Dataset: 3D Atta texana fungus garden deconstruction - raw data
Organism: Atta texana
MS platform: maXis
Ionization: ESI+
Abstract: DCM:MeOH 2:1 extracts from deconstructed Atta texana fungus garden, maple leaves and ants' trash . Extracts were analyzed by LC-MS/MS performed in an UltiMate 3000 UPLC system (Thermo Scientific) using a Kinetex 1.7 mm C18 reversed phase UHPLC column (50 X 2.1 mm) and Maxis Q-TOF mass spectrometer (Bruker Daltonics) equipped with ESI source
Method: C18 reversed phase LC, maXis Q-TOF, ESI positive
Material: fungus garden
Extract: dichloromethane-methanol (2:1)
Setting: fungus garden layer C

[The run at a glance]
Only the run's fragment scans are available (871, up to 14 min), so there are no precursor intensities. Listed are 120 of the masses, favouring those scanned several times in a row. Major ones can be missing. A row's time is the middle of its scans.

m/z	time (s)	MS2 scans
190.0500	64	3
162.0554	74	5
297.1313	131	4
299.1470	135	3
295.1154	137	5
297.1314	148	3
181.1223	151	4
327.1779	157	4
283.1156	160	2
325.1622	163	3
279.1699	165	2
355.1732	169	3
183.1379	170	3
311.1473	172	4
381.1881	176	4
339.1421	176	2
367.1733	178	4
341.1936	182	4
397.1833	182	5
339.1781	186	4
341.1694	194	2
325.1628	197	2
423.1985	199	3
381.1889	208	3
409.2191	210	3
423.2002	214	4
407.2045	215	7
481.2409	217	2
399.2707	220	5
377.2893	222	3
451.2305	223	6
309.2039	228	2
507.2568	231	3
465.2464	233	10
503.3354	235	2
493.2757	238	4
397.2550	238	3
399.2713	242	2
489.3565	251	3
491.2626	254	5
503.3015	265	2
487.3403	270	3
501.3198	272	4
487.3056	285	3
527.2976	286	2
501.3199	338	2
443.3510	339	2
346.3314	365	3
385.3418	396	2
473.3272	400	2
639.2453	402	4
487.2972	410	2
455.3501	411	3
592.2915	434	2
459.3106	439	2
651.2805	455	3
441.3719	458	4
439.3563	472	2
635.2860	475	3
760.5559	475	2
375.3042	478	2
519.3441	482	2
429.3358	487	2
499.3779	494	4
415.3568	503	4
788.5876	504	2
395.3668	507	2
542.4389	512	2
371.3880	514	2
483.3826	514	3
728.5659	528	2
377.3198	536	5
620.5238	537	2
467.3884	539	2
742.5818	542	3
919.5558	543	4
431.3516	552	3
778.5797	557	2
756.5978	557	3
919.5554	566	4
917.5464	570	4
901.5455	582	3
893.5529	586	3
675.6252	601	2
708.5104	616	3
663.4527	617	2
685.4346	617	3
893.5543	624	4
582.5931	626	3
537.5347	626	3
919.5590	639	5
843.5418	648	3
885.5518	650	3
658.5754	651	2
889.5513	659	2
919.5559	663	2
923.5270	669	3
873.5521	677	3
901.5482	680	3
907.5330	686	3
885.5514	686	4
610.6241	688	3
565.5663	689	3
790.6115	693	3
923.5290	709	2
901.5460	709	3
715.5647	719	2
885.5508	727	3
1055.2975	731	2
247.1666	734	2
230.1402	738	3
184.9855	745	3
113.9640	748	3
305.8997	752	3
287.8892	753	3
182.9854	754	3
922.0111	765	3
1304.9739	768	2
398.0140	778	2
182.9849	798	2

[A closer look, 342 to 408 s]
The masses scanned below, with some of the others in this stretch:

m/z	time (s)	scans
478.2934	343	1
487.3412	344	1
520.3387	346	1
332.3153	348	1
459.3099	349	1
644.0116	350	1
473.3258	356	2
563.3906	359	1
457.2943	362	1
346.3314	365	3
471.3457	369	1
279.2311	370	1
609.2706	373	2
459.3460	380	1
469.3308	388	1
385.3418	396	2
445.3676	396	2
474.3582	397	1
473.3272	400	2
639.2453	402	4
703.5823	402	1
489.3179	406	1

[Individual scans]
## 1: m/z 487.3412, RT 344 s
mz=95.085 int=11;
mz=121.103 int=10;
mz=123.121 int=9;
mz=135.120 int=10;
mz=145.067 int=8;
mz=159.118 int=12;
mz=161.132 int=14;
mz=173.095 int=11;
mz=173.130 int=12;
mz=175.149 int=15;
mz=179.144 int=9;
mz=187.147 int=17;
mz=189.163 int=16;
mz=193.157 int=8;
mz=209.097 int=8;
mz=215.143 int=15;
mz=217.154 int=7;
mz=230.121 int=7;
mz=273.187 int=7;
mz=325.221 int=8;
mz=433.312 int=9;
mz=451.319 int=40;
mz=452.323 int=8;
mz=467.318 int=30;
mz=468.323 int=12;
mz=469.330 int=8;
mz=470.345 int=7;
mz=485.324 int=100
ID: Peaks explained: 451.319 C30H43O3+, 189.163 C14H21+, 187.147 C14H19+. The ion is C30H47O5+.

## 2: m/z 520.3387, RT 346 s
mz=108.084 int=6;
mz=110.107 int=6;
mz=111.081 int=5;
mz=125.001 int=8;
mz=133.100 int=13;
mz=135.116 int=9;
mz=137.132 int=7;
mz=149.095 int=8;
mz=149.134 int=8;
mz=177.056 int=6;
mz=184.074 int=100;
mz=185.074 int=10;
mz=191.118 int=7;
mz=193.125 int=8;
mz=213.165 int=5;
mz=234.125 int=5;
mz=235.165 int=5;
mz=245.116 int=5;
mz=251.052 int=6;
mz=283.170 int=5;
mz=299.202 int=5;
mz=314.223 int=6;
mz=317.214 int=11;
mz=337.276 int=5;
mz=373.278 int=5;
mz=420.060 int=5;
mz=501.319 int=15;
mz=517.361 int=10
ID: C26H51NO7P+; most likely C26H50NO7P as [M+H]+. No structure assigned. Confidence 0.79. Class: Glycerophospholipids.

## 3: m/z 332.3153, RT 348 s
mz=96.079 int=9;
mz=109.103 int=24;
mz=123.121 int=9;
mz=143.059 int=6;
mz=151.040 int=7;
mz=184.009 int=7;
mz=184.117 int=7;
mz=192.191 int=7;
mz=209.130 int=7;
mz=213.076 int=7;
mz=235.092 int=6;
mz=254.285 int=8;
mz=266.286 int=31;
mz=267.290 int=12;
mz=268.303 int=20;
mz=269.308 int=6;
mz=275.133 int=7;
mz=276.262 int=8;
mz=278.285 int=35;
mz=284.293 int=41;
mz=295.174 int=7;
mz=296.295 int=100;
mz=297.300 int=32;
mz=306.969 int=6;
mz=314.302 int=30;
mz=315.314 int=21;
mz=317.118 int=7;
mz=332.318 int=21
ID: Mass differences fit 2 H2O to 296.295. Ion formula probably C19H42NO3+. A better scan would help confirm this. Confidence 0.89.

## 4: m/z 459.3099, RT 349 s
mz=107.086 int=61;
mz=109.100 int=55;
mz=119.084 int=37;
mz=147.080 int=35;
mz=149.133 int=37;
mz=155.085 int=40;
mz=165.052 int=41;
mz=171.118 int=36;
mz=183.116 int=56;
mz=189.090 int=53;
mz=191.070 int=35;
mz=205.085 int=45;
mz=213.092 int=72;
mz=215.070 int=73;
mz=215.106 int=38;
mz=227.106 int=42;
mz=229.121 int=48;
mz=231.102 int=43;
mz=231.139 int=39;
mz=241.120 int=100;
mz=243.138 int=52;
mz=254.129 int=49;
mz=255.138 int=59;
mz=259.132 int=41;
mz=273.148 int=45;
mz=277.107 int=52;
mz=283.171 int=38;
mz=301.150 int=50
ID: Ion formula probably C28H43O5+. Confidence 0.84.

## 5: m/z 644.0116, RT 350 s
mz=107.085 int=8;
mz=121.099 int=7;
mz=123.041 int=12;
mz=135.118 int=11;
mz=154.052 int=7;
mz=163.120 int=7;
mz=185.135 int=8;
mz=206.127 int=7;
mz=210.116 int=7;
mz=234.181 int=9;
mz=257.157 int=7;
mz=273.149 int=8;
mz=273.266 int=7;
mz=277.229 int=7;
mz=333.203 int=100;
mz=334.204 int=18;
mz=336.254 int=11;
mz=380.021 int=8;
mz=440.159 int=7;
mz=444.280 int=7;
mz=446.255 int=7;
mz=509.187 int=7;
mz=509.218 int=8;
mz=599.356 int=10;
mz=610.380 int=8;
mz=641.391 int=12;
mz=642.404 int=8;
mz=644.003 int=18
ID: By mass alone: 107.085 C8H11+.

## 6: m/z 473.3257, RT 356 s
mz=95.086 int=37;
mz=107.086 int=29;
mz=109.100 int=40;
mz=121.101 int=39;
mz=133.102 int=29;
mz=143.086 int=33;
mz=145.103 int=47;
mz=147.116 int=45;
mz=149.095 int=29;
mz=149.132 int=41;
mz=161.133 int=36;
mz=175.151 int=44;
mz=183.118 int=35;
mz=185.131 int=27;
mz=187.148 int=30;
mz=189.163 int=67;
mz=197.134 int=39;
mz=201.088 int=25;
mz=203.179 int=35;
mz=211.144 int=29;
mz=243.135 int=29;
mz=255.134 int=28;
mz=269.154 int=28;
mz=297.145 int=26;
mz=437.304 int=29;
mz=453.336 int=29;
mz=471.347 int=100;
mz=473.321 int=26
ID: Mass differences fit 2 H2O to 437.304. Assigned product ions: 189.163 C14H21+, 147.116 C11H15+. The ion is C29H45O5+.

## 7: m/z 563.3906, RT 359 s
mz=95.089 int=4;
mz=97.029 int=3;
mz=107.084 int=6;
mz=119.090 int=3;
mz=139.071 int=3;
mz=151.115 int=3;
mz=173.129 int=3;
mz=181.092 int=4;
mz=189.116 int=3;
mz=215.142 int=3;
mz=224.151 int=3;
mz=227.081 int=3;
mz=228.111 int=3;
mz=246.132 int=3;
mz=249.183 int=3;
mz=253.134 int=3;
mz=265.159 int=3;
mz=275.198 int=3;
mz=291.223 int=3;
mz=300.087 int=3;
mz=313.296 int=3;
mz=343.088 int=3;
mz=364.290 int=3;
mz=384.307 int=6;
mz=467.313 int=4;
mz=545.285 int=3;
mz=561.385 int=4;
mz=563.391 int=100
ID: The ion is C31H56NaO7+. Another ion of the same compound would help confirm this.

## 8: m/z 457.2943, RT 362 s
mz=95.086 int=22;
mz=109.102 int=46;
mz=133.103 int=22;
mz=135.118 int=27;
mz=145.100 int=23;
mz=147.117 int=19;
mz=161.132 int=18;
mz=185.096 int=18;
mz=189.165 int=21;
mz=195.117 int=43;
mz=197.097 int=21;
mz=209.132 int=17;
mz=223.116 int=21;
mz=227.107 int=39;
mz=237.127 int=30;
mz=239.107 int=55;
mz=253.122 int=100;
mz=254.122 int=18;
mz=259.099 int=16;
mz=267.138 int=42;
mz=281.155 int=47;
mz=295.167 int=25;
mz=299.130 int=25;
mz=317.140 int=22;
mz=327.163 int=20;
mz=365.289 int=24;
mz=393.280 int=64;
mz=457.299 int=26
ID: The ion is C28H41O5+. Confidence 0.99.

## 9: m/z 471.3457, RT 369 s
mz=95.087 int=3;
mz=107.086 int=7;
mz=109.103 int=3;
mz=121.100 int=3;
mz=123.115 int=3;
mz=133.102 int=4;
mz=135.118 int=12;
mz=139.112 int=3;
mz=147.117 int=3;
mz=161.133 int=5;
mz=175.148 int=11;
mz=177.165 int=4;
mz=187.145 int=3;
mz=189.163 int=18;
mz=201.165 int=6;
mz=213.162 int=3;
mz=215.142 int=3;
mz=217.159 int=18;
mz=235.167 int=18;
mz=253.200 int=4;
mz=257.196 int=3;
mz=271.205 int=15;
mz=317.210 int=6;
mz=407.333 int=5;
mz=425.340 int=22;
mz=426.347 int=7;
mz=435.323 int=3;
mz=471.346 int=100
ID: Mass differences fit CH2O2 to 425.340. [M+H]+ of C30H46O4, probably enoxolone, CC1(C(=O)O)CCC2(C)CCC3(C)C(=CC(=O)C4C5(C)CCC(O)C(C)(C)C5CCC43C)C2C1. Confidence 0.85. Class: Prenol lipids.
Candidates for C30H46O4 [M+H]+, with the chance of each: enoxolone, CC1(C(=O)O)CCC2(C)CCC3(C)C(=CC(=O)C4C5(C)CCC(O)C(C)(C)C5CCC43C)C2C1 (85%) | not listed (15%)

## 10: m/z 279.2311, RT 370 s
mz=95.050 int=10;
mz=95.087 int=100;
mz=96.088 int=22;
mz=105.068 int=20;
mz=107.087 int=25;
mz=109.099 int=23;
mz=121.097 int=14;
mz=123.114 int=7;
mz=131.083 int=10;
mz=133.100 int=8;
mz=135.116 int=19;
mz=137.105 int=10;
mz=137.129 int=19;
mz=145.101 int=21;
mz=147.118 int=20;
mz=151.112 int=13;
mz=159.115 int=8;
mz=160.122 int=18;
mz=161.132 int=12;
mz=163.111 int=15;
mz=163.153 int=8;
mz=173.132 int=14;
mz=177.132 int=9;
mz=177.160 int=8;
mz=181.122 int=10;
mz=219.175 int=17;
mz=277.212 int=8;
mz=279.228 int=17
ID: The ion is C18H31O2+. A better scan would help confirm this.

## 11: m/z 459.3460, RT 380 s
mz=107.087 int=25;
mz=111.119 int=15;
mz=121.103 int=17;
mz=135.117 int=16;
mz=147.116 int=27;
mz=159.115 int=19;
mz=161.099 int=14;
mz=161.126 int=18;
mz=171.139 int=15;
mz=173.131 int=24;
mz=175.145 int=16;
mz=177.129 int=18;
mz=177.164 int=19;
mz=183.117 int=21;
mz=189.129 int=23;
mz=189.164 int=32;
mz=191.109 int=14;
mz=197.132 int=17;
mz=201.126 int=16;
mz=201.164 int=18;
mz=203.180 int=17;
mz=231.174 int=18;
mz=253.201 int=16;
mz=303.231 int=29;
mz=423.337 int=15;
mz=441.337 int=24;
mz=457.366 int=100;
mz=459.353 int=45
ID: Mass differences fit H2O to 441.337. Assigned product ions: 303.231 C20H31O2+, 189.164 C14H21+, 147.116 C11H15+. Ion formula probably C29H47O4+.

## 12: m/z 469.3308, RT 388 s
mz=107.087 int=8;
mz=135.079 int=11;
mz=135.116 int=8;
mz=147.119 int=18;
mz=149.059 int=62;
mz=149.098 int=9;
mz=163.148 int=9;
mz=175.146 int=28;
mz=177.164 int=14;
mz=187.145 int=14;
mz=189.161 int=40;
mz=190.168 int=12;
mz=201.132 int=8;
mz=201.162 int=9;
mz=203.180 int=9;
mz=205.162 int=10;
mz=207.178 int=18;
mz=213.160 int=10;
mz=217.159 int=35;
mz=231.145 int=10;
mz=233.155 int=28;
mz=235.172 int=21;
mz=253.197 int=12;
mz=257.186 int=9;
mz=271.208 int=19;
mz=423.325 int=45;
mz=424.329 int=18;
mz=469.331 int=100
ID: Mass differences fit CH2O2 to 423.325. The ion is C30H45O4+. A better scan would help confirm this.

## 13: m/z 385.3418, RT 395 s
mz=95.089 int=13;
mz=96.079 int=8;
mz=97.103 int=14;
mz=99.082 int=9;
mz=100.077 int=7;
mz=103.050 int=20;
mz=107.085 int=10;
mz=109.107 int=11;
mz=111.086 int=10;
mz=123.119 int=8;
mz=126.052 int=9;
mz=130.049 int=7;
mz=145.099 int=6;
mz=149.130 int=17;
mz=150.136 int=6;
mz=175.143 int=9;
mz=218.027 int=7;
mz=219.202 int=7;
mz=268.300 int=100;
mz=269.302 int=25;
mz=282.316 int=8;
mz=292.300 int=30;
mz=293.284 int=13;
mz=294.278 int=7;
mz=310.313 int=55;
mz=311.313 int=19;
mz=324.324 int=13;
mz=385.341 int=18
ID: Ion formula probably C22H45N2O3+. A better scan would help confirm this. Confidence 0.82.

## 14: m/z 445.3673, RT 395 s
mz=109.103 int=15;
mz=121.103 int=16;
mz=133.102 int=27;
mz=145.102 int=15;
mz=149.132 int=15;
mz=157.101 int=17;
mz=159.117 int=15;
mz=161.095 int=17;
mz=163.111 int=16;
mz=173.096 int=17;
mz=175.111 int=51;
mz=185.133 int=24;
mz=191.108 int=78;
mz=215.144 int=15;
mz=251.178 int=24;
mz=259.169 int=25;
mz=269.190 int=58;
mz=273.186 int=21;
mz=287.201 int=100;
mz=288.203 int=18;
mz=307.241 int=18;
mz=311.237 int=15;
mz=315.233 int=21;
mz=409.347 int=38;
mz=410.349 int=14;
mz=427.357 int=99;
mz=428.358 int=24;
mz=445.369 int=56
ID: Mass differences fit H2O to 427.357, 2 H2O to 409.347. C29H49O3+; most likely C29H48O3 as [M+H]+. No structure assigned. Confidence 0.83. Class: Steroids and steroid derivatives.

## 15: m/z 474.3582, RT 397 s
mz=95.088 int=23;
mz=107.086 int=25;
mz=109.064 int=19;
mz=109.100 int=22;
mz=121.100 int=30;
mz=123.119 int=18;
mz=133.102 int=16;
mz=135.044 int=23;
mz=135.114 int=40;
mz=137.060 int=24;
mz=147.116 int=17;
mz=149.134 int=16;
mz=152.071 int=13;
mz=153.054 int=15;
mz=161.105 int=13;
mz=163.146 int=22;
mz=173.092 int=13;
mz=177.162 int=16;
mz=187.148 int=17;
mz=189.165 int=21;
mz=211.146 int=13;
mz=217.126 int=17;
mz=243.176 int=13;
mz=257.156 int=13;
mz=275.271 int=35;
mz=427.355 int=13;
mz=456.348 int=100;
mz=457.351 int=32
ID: Mass differences fit H2O to 456.348. Ion formula probably C29H48NO4+. A better scan would help confirm this.

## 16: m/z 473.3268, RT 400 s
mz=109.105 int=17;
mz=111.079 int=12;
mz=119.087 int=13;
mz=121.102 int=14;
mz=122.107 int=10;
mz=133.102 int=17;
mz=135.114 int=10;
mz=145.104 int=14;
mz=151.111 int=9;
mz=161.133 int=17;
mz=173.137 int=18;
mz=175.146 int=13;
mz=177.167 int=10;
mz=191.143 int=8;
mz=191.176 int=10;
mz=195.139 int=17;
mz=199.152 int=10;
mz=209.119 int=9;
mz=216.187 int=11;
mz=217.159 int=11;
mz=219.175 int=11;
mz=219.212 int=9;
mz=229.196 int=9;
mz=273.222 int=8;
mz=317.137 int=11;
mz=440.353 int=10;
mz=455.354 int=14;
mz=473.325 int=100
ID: Fragment formulas: 161.133 C12H17+, 121.102 C9H13+. Ion formula probably C29H45O5+.

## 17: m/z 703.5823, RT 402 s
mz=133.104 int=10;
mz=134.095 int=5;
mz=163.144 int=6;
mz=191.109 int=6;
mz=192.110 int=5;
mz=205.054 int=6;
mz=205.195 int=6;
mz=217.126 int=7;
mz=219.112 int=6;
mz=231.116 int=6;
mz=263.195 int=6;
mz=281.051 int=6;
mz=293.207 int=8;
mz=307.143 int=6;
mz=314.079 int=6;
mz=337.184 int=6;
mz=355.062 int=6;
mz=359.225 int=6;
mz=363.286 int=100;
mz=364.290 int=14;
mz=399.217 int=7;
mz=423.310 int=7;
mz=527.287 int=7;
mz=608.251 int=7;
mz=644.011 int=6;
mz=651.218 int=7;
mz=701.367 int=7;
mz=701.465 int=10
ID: By mass alone: 163.144 C7H19N2O2+.

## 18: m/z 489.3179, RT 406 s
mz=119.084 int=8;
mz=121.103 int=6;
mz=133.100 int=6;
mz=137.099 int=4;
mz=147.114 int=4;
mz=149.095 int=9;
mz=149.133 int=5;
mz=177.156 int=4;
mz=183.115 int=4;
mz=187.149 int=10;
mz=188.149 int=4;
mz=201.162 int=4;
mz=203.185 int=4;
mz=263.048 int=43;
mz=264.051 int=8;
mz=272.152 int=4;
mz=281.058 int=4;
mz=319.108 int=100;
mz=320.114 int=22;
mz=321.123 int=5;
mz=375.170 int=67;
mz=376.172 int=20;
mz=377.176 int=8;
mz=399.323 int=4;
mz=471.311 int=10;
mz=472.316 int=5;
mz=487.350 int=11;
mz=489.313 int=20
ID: Ion formula probably C27H46NaO6+. Another ion of the same compound would help confirm this. Some main peaks are unassigned, so the spectrum may be mixed.

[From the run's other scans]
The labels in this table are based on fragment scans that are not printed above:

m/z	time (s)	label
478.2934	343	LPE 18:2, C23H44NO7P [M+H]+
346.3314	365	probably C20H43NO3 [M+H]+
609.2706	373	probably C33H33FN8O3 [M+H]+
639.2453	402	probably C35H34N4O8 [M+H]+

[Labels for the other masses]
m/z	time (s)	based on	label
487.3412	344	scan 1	probably C30H47O5+
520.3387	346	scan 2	probably C26H50NO7P [M+H]+
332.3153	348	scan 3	tentatively C19H42NO3+
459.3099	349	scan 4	tentatively C28H43O5+
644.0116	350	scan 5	unlabelled
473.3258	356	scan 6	probably C29H45O5+
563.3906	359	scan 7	probably C31H56NaO7+
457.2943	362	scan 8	C28H41O5+
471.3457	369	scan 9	likely enoxolone, C30H46O4 [M+H]+
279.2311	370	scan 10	probably C18H31O2+
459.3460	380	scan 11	tentatively C29H47O4+
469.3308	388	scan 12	probably C30H45O4+
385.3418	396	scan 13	tentatively C22H45N2O3+
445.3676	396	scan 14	probably C29H48O3 [M+H]+
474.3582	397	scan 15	tentatively C29H48NO4+
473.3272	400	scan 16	tentatively C29H45O5+
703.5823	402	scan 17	unlabelled
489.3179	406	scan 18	tentatively C27H46NaO6+ (the spectrum may be mixed)